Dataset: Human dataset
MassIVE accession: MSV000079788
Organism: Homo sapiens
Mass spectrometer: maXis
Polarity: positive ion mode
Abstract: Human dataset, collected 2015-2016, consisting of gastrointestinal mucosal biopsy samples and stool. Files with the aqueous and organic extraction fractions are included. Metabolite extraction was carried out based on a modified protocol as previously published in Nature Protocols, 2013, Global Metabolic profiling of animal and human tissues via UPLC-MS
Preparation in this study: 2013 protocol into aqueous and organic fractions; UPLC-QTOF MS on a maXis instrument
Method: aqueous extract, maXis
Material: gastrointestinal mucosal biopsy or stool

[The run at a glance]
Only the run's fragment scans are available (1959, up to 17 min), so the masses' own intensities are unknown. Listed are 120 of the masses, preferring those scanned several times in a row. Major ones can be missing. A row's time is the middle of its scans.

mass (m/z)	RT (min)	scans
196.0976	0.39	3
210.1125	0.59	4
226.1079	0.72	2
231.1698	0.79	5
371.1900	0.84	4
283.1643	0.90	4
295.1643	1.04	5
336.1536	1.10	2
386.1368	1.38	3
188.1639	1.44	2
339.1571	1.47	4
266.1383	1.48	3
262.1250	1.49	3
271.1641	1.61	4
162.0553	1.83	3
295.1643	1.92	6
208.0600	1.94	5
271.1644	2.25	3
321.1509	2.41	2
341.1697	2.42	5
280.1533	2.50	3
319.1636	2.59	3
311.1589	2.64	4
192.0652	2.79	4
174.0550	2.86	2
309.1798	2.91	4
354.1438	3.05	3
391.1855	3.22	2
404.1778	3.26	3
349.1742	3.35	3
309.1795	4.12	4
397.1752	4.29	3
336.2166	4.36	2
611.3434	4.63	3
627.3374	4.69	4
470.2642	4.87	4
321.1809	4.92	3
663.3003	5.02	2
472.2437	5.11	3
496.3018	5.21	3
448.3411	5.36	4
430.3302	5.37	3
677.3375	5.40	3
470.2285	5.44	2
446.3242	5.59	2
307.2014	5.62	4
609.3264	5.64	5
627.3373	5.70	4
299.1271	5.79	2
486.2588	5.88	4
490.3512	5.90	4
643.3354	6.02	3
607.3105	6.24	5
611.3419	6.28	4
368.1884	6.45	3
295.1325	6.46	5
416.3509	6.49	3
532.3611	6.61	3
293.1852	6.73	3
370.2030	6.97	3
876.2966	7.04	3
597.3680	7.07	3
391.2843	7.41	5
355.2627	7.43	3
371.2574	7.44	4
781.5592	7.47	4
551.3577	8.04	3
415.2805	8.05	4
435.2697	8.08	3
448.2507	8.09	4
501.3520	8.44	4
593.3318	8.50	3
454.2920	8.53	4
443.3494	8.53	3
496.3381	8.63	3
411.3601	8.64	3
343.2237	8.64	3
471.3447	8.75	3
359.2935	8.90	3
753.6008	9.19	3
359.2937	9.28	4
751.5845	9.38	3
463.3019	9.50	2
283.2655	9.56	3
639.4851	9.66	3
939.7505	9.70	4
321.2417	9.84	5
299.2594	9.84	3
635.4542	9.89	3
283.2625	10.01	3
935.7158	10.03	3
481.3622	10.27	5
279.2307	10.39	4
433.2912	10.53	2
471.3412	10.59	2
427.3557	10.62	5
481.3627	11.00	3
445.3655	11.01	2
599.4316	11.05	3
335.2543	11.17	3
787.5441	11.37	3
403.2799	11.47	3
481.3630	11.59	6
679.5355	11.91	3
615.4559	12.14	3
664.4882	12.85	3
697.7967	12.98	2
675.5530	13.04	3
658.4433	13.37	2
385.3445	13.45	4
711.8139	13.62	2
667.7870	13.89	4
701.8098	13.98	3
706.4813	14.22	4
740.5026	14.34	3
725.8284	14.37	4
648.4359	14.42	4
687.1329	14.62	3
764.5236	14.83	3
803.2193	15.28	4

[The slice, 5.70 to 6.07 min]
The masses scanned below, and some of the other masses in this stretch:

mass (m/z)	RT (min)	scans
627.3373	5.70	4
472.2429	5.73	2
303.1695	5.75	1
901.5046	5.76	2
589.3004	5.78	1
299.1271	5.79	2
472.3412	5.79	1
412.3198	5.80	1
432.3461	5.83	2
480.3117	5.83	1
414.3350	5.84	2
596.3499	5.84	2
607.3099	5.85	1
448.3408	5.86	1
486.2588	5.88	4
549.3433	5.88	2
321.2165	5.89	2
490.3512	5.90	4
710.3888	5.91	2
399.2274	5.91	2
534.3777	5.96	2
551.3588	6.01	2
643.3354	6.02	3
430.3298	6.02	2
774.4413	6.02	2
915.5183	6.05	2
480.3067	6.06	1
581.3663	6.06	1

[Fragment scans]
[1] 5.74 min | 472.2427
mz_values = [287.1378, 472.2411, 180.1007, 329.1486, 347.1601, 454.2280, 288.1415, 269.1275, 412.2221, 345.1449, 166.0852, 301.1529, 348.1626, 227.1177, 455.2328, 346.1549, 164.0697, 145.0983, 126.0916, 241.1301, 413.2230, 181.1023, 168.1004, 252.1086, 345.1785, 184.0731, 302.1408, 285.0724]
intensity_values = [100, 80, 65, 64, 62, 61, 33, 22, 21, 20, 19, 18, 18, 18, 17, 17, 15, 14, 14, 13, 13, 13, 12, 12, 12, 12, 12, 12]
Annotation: Ion C25H34N3O6+, likely [M+H]+ of C25H33N3O6; structure open.
Peaks:
  472.2411 precursor
  412.2221 C23H30N3O4+ loss of C2H4O2
  347.1601 C18H23N2O5+
  346.1549 C23H22O3+•
  345.1785 C19H25N2O4+
  345.1449 C18H21N2O5+
  329.1486 C18H21N2O4+
  301.1529 C17H21N2O3+
  287.1378 C16H19N2O3+
  269.1275 C16H17N2O2+
  241.1301 C12H19NO4+•
  227.1177 C14H15N2O+
  180.1007 C10H14NO2+
  166.0852 C9H12NO2+
  164.0697 C9H10NO2+
  126.0916 C7H12NO+

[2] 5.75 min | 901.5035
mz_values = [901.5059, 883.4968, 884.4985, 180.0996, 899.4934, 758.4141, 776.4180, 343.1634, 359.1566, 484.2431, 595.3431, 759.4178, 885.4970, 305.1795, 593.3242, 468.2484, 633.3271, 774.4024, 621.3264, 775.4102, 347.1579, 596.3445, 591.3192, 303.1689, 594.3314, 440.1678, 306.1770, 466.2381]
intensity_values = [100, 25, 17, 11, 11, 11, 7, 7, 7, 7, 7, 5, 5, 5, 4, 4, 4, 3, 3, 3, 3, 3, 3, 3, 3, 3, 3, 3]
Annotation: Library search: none. No confident formula. Mass differences fit H2O to 883.4968.

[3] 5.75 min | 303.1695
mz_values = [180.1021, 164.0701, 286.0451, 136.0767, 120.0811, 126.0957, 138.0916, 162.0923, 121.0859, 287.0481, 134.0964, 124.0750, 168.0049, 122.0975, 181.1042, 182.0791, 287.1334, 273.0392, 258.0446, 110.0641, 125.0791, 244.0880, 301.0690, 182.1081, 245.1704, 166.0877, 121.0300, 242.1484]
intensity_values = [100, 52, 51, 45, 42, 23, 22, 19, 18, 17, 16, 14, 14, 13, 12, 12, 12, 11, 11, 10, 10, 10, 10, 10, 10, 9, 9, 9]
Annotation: Ion C17H23N2O3+, likely [M+H]+ of C17H22N2O3; structure open.
Peaks:
  180.1021 C10H14NO2+
  164.0701 C9H10NO2+
  138.0916 C8H12NO+
  134.0964 C9H12N+
  124.0750 C7H10NO+
  120.0811 C8H10N+

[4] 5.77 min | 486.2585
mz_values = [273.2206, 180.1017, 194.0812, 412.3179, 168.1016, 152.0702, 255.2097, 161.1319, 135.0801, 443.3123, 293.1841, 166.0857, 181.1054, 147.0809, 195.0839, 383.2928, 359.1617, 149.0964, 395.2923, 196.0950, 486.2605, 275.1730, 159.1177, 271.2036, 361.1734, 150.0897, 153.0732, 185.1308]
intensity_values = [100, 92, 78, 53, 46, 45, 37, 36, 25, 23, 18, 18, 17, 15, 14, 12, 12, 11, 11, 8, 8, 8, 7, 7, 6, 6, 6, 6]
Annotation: Ion formula probably C26H36N3O6+. A better scan would help confirm this.
Peaks:
  486.2605 precursor
  361.1734 C19H25N2O5+
  293.1841 C16H25N2O3+
  273.2206 C19H29O+
  255.2097 C19H27+
  194.0812 C10H12NO3+
  180.1017 C10H14NO2+
  168.1016 C9H14NO2+
  166.0857 C9H12NO2+
  161.1319 C12H17+
  152.0702 C8H10NO2+
  149.0964 C10H13O+
  147.0809 C10H11O+
  135.0801 C9H11O+

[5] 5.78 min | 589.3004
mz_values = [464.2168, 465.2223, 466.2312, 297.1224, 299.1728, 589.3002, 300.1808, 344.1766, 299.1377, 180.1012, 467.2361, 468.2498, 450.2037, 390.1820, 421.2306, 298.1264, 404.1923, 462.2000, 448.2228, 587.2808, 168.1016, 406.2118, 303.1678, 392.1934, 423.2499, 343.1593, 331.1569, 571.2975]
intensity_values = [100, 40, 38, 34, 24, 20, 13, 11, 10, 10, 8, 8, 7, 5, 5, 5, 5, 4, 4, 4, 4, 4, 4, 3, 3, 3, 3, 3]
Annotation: Ion C33H41N4O6+, likely [M+H]+ of C33H40N4O6; structure open. Class: Tetrapyrroles and derivatives.
Peaks:
  589.3002 precursor
  468.2498 C26H34N3O5+
  466.2312 C26H32N3O5+
  464.2168 C26H30N3O5+
  462.2000 C26H28N3O5+
  448.2228 C26H30N3O4+
  421.2306 C22H33N2O6+
  390.1820 C23H24N3O3+
  300.1808 C15H26NO5+
  299.1377 C17H19N2O3+
  297.1224 C17H17N2O3+
  180.1012 C10H14NO2+
  168.1016 C9H14NO2+
Possible structures for C33H40N4O6 [M+H]+ (probability):
  CCC1=C(C)C(C=c2[nH]c(=Cc3[nH]c(CC4NC(=O)C(C)=C4CC)c(C)c3CCC(=O)O)c(CCC(=O)O)c2C)=NC1=O, p=36%
  not listed, p=64%

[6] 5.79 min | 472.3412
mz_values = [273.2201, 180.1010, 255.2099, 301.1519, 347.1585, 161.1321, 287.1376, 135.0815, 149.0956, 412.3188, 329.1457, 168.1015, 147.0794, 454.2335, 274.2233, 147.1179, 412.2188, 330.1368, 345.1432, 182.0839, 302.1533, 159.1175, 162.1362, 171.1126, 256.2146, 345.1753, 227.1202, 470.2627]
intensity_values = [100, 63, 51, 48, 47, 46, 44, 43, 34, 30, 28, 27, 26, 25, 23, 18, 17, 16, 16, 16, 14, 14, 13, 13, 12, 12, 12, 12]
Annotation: Ion formula C29H46NO4+; adduct and structure open.

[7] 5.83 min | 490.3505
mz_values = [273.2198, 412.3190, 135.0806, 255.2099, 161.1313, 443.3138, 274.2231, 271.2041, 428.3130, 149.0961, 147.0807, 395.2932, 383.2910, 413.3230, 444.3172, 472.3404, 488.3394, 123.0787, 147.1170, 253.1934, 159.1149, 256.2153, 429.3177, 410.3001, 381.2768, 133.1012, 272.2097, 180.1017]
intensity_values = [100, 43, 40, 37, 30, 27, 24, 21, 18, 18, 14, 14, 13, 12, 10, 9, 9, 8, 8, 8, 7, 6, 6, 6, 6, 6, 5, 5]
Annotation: Ion formula C29H48NO5+; adduct and structure open. Class: Steroids and steroid derivatives.
Peaks:
  472.3404 C29H46NO4+ loss of H2O
  443.3138 C28H43O4+ loss of CH5NO
  428.3130 C27H42NO3+ loss of C2H6O2
  412.3190 C27H42NO2+ loss of C2H6O3
  395.2932 C27H39O2+
  381.2768 C26H37O2+
  273.2198 C19H29O+
  271.2041 C19H27O+
  255.2099 C19H27+
  253.1934 C19H25+
  180.1017 C10H14NO2+
  149.0961 C10H13O+
  147.1170 C11H15+
  147.0807 C10H11O+
  135.0806 C9H11O+
  133.1012 C10H13+

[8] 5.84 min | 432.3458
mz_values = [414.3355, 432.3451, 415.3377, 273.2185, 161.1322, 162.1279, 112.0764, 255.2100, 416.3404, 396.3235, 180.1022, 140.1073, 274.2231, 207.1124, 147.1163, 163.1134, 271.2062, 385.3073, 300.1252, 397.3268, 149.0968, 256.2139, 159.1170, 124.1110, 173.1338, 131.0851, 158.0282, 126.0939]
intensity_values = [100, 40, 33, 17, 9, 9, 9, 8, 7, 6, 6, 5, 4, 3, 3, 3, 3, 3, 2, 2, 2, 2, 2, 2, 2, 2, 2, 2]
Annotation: [M+H]+ of C27H45NO3; a weak lead is CC1CNC2C(C)C3C(CC4C5CCC6CC(O)CCC6(C)C5CCC43C)OC2(O)C1 or something close to it. Class: Steroids and steroid derivatives.
Peaks:
  432.3451 precursor
  414.3355 C27H44NO2+ loss of H2O
  396.3235 C27H42NO+ loss of 2 H2O
  255.2100 C19H27+
  180.1022 C10H14NO2+
  162.1279 C11H16N+
  161.1322 C12H17+
  140.1073 C8H14NO+
  112.0764 C6H10NO+
Possible structures for C27H45NO3 [M+H]+ (probability):
  CC1CNC2C(C)C3C(CC4C5CCC6CC(O)CCC6(C)C5CCC43C)OC2(O)C1, p=32%
  CC1CNC2(CC1O)OC1CC3C4CCC5CC(O)CCC5(C)C4CCC3(C)C1C2C, p=6%
  Peimine, CC1CCC2N(C1)CC1C3CC4C(CC(O)C5CC(O)CCC54C)C3CCC1C2(C)O, p=3%
  not listed, p=59%

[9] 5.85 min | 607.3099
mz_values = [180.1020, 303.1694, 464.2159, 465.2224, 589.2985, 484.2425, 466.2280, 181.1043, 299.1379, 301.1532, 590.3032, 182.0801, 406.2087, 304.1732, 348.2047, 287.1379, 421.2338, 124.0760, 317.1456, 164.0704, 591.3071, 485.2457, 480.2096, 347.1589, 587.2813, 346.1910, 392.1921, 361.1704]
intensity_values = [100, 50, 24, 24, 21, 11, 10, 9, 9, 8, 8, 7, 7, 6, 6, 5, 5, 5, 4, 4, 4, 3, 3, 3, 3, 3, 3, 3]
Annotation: Ion C33H43N4O7+, likely [M+H]+ of C33H42N4O7; structure open. Class: Tetrapyrroles and derivatives.
Peaks:
  589.2985 C33H41N4O6+ loss of H2O
  484.2425 C26H34N3O6+
  464.2159 C26H30N3O5+
  421.2338 C22H33N2O6+
  317.1456 C12H21N4O6+
  303.1694 C17H23N2O3+
  301.1532 C17H21N2O3+
  299.1379 C17H19N2O3+
  287.1379 C16H19N2O3+
  182.0801 C9H12NO3+
  180.1020 C10H14NO2+
  164.0704 C9H10NO2+
  124.0760 C7H10NO+

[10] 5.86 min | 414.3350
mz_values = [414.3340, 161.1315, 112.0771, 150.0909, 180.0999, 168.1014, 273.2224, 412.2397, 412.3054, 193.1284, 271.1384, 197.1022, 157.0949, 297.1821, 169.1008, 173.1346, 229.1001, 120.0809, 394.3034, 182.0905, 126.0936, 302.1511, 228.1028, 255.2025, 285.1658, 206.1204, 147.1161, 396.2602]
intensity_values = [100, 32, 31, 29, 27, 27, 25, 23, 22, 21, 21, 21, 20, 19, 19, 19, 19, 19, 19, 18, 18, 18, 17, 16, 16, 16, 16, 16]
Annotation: Ion formula probably C27H44NO2+. Some main peaks are unassigned, so the spectrum may be mixed.

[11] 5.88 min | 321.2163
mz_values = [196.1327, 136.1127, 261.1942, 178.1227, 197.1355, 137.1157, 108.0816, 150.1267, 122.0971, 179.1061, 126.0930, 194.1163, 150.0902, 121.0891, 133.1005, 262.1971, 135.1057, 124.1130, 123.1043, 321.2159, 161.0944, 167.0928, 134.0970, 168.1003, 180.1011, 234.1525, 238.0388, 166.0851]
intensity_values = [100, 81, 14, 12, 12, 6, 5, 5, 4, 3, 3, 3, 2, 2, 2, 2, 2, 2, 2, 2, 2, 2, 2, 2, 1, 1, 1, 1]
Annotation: Ion formula probably C18H29N2O3+.
Peaks:
  321.2159 precursor
  196.1327 C11H18NO2+
  178.1227 C11H16NO+
  150.1267 C10H16N+
  136.1127 C9H14N+
  122.0971 C8H12N+
  108.0816 C7H10N+

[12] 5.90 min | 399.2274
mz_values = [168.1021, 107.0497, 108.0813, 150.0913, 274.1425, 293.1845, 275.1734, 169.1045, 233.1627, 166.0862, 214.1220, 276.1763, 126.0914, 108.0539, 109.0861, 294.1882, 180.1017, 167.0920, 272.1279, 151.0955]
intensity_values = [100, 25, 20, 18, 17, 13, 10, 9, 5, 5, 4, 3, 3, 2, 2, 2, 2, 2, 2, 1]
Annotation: Ion C23H31N2O4+, likely [M+H]+ of C23H30N2O4; structure open.
Peaks:
  293.1845 C16H25N2O3+
  274.1425 C16H20NO3+
  168.1021 C9H14NO2+
  166.0862 C9H12NO2+
  150.0913 C9H12NO+
  108.0813 C7H10N+
  107.0497 C7H7O+

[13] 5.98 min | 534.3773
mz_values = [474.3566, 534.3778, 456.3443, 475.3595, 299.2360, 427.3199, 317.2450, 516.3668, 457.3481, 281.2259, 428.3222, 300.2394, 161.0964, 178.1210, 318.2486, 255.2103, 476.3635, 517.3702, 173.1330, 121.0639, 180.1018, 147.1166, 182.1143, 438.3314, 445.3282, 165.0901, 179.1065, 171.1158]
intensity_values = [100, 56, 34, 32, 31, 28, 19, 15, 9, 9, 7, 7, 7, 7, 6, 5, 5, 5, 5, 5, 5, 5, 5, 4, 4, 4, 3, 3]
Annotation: Ion C31H52NO6+, likely [M+H]+ of C31H51NO6; structure open.
Peaks:
  534.3778 precursor
  516.3668 C31H50NO5+ loss of H2O
  474.3566 C29H48NO4+ loss of C2H4O2
  427.3199 C28H43O3+
  299.2360 C21H31O+
  281.2259 C21H29+
  255.2103 C19H27+
  180.1018 C10H14NO2+
  173.1330 C13H17+
  161.0964 C11H13O+
  147.1166 C11H15+
  121.0639 C8H9O+

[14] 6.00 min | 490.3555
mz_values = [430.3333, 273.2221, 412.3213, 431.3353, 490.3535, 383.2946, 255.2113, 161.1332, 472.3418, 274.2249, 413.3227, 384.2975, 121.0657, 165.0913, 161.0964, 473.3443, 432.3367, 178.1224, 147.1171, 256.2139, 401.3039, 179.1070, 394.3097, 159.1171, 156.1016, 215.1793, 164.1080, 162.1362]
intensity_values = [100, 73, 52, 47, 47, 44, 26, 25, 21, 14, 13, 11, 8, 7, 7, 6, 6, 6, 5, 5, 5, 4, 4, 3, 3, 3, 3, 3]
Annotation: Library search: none. No confident formula. Fragments with one fitting formula: 161.1332 C12H17+, 147.1171 C11H15+.

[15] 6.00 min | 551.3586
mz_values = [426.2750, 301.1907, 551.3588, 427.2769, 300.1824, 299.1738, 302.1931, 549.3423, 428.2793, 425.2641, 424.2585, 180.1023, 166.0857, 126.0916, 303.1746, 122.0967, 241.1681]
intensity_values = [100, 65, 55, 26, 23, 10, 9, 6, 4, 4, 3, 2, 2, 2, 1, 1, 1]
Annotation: Ion formula probably C32H47N4O4+.
Peaks:
  551.3588 precursor
  426.2750 C25H36N3O3+
  301.1907 C18H25N2O2+
  300.1824 C18H24N2O2+•
  299.1738 C18H23N2O2+

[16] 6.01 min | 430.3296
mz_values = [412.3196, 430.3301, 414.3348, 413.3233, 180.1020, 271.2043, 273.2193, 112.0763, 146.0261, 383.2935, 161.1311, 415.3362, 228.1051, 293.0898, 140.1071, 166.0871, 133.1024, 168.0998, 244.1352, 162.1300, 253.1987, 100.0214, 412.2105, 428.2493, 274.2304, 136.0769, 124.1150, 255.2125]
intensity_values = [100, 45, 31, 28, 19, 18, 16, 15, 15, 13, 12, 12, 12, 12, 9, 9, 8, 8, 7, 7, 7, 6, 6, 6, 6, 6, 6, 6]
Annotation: Ion formula C27H44NO3+; adduct and structure open.
Peaks:
  430.3301 precursor
  412.3196 C27H42NO2+ loss of H2O
  383.2935 C26H39O2+ loss of CH5NO
  271.2043 C19H27O+
  180.1020 C10H14NO2+
  166.0871 C9H12NO2+
  140.1071 C8H14NO+
  112.0763 C6H10NO+

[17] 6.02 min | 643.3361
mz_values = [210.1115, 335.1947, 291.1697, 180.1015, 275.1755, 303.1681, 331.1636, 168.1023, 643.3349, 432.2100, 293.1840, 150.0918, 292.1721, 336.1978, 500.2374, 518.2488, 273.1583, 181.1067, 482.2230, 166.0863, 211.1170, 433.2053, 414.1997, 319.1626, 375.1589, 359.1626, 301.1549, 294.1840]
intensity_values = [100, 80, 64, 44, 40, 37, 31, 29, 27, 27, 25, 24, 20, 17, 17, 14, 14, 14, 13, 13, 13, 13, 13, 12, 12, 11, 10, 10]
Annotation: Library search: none. No confident formula. Fragments with one fitting formula: 150.0918 C9H12NO+.

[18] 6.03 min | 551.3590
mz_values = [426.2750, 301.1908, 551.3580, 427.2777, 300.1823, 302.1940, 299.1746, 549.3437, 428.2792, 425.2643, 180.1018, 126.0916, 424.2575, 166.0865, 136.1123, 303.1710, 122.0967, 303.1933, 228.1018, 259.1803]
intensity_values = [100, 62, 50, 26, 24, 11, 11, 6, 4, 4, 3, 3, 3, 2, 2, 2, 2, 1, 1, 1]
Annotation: Ion formula probably C32H47N4O4+.
Peaks:
  551.3580 precursor
  426.2750 C25H36N3O3+
  301.1908 C18H25N2O2+
  300.1823 C18H24N2O2+•
  299.1746 C18H23N2O2+

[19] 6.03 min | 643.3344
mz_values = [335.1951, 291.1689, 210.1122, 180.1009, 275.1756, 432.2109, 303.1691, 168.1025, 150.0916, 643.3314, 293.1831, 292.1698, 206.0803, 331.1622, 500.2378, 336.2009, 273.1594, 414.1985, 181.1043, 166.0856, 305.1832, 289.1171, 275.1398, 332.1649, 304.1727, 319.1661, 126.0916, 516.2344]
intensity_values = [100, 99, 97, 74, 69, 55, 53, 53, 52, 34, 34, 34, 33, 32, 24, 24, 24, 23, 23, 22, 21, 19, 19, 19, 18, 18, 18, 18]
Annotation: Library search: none. No confident formula. Fragments with one fitting formula: 168.1025 C9H14NO2+, 150.0916 C9H12NO+, 126.0916 C7H12NO+.

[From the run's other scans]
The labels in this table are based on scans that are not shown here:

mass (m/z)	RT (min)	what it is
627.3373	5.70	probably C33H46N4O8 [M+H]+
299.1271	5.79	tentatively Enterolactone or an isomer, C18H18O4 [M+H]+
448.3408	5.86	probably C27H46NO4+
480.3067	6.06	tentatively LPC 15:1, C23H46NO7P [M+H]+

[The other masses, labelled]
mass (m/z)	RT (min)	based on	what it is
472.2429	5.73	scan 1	probably C25H33N3O6 [M+H]+
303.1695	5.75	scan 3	probably C17H22N2O3 [M+H]+
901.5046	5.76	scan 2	not assigned
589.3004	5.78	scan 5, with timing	probably [M+H-H2O]+ of the molecule that gives 607.3099 (C33H42N4O7)
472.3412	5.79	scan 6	probably C29H46NO4+
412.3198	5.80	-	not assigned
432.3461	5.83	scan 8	tentatively CC1CNC2C(C)C3C(CC4C5CCC6CC(O)CCC6(C)C5CCC43C)OC2(O)C1 or an isomer, C27H45NO3 [M+H]+
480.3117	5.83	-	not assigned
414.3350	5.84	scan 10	tentatively C27H44NO2+ (the spectrum may be mixed)
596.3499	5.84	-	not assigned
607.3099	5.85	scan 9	probably C33H42N4O7 [M+H]+
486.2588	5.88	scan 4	tentatively C26H36N3O6+
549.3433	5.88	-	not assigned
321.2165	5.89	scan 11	tentatively C18H29N2O3+
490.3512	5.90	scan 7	C29H48NO5+
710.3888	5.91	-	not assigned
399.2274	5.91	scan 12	probably C23H30N2O4 [M+H]+
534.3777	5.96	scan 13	probably C31H51NO6 [M+H]+
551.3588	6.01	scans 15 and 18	tentatively C32H47N4O4+
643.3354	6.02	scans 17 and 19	not assigned
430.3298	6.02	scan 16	C27H44NO3+
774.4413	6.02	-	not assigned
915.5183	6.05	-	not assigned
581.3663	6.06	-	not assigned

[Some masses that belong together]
- At 5.85 min, 2 masses probably come from one molecule, C33H42N4O7: 607.3099 [M+H]+ and 589.3004 [M+H-H2O]+.